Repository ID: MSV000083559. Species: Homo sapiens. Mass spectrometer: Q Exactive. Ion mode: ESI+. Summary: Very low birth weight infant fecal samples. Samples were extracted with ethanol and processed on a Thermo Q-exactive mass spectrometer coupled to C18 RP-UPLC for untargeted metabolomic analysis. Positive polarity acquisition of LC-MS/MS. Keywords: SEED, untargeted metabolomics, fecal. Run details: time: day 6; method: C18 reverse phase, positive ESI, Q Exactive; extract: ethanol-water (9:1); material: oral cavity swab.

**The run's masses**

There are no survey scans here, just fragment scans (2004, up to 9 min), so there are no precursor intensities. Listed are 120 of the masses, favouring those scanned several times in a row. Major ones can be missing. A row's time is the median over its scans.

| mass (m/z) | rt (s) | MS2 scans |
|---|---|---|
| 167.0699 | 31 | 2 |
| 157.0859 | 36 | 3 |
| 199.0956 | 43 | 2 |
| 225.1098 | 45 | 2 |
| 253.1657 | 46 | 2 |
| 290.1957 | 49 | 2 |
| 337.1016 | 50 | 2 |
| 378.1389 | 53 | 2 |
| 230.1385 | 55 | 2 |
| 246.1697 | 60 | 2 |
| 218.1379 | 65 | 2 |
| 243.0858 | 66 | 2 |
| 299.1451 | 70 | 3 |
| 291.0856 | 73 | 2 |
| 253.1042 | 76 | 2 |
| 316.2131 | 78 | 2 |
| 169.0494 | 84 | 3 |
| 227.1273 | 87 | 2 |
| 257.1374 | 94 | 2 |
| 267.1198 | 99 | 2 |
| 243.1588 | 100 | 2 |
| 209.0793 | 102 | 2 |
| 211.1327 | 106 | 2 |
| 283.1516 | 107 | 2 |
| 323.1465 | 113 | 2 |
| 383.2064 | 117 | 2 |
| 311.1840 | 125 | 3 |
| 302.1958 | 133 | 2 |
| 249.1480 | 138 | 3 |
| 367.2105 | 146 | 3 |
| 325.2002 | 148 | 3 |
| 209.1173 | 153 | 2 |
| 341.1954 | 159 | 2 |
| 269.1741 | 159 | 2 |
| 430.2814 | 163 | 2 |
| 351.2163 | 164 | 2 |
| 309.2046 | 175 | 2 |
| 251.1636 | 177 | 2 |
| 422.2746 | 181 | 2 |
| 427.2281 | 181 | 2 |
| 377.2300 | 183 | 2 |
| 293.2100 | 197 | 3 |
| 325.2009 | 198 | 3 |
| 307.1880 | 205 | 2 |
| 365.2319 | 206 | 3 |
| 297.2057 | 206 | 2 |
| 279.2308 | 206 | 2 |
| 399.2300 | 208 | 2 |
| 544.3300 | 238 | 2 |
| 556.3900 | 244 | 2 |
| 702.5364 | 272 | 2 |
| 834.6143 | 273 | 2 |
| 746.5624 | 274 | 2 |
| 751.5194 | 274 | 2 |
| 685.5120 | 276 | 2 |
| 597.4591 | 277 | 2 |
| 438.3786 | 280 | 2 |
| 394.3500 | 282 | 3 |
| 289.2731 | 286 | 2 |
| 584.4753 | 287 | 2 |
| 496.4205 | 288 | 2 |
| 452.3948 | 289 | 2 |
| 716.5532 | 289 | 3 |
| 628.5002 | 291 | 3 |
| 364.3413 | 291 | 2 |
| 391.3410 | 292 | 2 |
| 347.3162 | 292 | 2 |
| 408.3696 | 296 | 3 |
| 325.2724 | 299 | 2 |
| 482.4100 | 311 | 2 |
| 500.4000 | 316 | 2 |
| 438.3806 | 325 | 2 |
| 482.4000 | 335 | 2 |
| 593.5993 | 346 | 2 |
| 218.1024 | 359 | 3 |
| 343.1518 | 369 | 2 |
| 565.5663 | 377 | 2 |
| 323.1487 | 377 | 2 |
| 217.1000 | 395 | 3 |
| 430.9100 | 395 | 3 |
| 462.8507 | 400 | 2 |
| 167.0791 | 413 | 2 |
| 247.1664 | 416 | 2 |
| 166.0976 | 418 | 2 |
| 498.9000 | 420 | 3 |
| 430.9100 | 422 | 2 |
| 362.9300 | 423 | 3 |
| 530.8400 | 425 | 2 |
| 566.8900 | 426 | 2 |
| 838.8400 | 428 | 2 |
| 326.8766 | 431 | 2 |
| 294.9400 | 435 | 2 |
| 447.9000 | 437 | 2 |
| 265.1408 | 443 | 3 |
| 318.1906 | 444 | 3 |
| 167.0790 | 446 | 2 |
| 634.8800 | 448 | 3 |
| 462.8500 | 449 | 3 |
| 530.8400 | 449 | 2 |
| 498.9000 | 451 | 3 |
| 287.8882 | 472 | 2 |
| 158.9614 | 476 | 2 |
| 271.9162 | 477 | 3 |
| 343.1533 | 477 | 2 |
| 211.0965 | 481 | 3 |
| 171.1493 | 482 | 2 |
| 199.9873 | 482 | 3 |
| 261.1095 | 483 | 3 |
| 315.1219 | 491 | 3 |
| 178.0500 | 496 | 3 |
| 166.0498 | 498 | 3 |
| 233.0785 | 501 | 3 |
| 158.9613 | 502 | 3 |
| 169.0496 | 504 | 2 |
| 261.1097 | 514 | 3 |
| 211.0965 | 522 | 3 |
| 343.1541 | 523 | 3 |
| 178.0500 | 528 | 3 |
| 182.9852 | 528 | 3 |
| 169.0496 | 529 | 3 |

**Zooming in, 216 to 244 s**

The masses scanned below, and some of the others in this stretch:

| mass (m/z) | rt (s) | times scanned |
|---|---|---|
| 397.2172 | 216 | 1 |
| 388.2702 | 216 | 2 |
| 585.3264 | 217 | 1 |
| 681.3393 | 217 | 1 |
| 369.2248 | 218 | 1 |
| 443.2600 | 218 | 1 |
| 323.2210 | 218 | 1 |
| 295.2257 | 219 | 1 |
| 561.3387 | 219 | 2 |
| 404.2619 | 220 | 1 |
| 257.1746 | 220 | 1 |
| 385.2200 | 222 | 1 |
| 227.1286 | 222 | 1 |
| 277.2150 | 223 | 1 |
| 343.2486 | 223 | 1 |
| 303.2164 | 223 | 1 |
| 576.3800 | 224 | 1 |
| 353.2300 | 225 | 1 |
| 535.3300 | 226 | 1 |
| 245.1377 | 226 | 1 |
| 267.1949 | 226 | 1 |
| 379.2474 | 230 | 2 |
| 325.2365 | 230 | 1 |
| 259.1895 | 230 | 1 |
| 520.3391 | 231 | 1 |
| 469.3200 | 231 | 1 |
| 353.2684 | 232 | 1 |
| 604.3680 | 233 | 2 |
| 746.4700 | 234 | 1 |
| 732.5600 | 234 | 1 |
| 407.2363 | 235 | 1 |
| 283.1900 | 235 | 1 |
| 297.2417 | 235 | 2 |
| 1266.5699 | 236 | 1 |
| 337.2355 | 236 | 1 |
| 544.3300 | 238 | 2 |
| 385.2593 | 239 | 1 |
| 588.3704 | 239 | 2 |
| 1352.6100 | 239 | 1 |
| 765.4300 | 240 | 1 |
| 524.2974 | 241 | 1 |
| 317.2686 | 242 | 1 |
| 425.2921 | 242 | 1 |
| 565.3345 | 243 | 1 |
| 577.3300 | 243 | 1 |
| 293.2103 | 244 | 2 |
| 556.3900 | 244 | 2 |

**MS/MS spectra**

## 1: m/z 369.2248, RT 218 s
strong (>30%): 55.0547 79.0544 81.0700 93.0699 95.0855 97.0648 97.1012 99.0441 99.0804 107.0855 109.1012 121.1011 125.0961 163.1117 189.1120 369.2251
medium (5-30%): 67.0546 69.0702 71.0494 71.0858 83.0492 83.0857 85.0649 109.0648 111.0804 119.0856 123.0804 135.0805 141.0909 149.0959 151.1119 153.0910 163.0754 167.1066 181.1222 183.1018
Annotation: Ion formula C20H33O6+; adduct and structure open.

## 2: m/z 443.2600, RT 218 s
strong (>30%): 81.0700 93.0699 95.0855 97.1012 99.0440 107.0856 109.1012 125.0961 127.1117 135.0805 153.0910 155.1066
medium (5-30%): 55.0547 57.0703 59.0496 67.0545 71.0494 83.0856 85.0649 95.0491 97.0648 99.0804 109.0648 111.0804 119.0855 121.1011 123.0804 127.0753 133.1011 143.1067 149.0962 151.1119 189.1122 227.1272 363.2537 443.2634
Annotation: Ion formula C23H39O8+; adduct and structure open.

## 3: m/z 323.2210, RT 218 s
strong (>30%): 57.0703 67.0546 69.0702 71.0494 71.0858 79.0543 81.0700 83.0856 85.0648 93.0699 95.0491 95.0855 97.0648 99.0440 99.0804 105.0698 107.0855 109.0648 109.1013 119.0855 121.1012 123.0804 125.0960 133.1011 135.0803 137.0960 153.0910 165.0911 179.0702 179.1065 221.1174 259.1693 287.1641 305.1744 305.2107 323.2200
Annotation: Tentative composition C19H31O4+.

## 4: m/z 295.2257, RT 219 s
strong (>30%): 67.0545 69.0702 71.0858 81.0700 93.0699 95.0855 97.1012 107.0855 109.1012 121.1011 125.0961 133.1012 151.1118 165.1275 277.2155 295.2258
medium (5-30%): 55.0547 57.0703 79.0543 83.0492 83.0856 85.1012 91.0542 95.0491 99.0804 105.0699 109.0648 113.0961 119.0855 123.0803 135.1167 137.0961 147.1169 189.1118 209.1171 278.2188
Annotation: Ion formula C18H31O3+; adduct and structure open.

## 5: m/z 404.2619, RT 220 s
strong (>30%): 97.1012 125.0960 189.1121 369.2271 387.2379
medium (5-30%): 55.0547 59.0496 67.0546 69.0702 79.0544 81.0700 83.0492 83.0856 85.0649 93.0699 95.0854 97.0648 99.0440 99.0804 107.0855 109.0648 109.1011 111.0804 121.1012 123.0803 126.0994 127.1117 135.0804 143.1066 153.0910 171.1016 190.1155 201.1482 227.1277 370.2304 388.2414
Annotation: Likely formula C20H34O7 ([M+NH4]+, ion C20H38NO7+).

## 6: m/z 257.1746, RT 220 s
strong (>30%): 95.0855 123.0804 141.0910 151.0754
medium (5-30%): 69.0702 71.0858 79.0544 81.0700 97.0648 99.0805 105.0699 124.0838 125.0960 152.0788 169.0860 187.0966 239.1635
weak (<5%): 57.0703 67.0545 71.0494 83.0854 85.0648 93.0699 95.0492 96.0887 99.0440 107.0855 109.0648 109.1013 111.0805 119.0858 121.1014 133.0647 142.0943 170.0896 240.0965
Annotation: Likely formula C14H24O4 ([M+H]+, ion C14H25O4+).

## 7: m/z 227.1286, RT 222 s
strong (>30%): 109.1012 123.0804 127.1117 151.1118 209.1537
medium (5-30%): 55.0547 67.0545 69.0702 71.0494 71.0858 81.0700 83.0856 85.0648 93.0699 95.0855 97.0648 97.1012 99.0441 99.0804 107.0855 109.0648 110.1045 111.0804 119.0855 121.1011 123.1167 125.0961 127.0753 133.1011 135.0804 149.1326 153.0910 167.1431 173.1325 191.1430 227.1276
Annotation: Ion formula C12H19O4+; adduct and structure open.

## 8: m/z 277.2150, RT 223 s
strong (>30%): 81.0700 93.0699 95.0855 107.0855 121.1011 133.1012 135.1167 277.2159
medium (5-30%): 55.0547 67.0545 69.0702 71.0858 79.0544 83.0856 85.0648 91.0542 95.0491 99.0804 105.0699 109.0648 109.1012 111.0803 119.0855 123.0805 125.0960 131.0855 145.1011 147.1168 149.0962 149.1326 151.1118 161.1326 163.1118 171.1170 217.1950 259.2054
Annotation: Ion formula C18H29O2+; adduct and structure open.

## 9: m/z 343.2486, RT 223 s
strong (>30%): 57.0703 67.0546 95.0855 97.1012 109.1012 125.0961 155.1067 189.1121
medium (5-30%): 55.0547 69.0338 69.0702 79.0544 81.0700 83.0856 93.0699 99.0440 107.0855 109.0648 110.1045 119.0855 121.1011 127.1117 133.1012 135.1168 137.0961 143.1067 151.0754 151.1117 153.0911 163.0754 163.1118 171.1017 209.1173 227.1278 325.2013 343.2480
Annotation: Ion formula C19H35O5+; adduct and structure open.

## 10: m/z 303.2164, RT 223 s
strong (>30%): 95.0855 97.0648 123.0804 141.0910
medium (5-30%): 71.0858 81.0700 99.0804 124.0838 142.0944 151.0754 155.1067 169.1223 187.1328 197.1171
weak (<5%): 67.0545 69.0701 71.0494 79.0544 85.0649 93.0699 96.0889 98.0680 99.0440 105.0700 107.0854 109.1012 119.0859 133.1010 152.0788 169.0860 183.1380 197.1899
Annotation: Likely formula C16H30O5 ([M+H]+, ion C16H31O5+).

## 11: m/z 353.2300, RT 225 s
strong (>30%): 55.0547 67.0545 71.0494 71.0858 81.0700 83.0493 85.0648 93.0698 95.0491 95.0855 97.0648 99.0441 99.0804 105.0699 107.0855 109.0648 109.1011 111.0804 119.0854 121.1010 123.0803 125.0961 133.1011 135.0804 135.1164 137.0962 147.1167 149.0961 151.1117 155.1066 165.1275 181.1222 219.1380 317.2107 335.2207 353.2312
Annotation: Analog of FA 18:3;O; mass difference +58.0055, +C2H2O2. (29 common, 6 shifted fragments) Ion C20H33O5+, neutral C20H32O5. The formula is firmer than the structure.

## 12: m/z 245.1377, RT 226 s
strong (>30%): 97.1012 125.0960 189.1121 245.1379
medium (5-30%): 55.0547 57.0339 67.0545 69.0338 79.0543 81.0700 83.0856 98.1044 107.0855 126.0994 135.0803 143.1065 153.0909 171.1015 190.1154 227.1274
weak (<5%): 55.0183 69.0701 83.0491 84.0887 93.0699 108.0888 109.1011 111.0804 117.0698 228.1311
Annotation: Ion formula C12H21O5+; adduct and structure open.

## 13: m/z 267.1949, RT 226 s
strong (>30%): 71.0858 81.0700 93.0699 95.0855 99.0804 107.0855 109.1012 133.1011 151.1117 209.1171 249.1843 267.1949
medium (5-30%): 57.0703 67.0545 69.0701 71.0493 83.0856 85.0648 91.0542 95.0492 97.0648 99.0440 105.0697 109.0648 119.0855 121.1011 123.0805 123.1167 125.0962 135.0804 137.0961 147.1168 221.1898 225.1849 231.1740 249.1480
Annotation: Level 3: related to FA 18:2;O, with -C2H6 (-30.0470 Da). (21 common, 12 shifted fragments) Likely C16H26O3, observed as [M+H]+. The scaffold is a hypothesis.

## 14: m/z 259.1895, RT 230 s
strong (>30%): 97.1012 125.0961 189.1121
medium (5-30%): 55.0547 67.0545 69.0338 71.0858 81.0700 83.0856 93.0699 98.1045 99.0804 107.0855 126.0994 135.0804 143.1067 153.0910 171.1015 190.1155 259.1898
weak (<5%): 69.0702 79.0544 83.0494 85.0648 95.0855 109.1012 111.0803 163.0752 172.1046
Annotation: Likely formula C14H26O4 ([M+H]+, ion C14H27O4+). Class: Fatty Acyls.
Ranked candidates for C14H26O4 [M+H]+:
  9-(3-methylbutoxy)-9-oxononanoic acid, CC(C)CCOC(=O)CCCCCCCC(=O)O 34%
  9-oxo-9-pentoxynonanoic acid, CCCCCOC(=O)CCCCCCCC(=O)O 14%
  8-hexanoyloxyoctanoic acid, CCCCCC(=O)OCCCCCCCC(=O)O (in silico) 4%
  none of these 48%

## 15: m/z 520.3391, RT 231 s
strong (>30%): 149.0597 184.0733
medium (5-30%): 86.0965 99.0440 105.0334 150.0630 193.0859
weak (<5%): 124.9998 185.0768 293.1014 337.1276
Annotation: Likely formula C26H50NO7P ([M+H]+, ion C26H51NO7P+). Class: Glycerophospholipids.

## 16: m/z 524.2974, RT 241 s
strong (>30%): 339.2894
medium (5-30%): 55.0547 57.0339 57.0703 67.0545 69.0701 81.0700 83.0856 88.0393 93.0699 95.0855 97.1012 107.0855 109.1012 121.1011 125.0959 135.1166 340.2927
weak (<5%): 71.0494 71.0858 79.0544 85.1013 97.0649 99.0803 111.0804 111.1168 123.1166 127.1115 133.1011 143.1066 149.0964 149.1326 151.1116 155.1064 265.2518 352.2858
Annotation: Ion formula C24H47NO9P+; adduct and structure open. Class: Glycerophospholipids.

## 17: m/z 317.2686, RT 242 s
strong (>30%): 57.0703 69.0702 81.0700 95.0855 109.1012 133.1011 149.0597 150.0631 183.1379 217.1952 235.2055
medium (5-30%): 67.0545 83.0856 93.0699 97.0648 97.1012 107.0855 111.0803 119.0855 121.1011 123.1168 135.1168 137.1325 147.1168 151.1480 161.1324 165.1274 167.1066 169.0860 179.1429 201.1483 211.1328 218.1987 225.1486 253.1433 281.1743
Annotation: Likely formula C18H36O4 ([M+H]+, ion C18H37O4+). Class: Fatty Acyls.

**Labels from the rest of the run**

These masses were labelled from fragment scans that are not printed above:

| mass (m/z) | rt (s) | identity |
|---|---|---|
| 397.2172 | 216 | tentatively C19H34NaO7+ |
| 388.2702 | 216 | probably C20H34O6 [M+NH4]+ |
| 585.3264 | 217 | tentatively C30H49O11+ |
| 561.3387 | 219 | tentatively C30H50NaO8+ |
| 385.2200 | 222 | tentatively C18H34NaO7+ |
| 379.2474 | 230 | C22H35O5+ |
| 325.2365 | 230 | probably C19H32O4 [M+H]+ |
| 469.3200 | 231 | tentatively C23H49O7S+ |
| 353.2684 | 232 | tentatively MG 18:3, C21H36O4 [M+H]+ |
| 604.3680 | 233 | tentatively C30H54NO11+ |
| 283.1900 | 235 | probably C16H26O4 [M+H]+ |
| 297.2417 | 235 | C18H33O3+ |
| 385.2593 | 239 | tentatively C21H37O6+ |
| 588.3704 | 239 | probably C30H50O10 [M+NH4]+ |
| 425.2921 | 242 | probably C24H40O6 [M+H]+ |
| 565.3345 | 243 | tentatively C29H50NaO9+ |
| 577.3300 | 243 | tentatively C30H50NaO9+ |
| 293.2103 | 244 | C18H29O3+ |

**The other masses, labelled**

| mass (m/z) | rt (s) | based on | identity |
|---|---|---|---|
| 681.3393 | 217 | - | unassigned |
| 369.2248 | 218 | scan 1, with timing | probably [M+H-H2O]+ of the molecule that gives 404.2619 (C20H34O7) |
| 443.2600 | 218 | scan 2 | C23H39O8+ |
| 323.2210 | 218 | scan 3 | tentatively C19H31O4+ |
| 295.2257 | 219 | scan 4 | C18H31O3+ |
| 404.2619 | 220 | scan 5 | probably C20H34O7 [M+NH4]+ |
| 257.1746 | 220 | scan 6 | probably C14H24O4 [M+H]+ |
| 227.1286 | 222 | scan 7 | C12H19O4+ |
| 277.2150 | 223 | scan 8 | C18H29O2+ |
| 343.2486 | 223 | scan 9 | C19H35O5+ |
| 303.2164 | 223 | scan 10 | probably C16H30O5 [M+H]+ |
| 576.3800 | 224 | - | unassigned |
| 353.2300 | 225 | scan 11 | C20H33O5+ |
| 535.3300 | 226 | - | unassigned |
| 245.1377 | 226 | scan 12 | C12H21O5+ |
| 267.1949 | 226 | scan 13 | probably C16H26O3 [M+H]+ |
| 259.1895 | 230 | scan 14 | probably C14H26O4 [M+H]+ |
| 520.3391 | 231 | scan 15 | probably C26H50NO7P [M+H]+ |
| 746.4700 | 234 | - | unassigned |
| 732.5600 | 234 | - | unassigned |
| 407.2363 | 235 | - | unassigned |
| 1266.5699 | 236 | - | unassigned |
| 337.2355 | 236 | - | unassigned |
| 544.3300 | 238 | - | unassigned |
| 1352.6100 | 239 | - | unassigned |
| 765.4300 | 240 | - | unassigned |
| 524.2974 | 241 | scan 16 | C24H47NO9P+ |
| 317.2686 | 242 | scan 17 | probably C18H36O4 [M+H]+ |
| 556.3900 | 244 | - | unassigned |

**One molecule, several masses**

- At 220 s, 2 masses probably come from one molecule, C20H34O7: 404.2619 [M+NH4]+ and 369.2248 [M+H-H2O]+.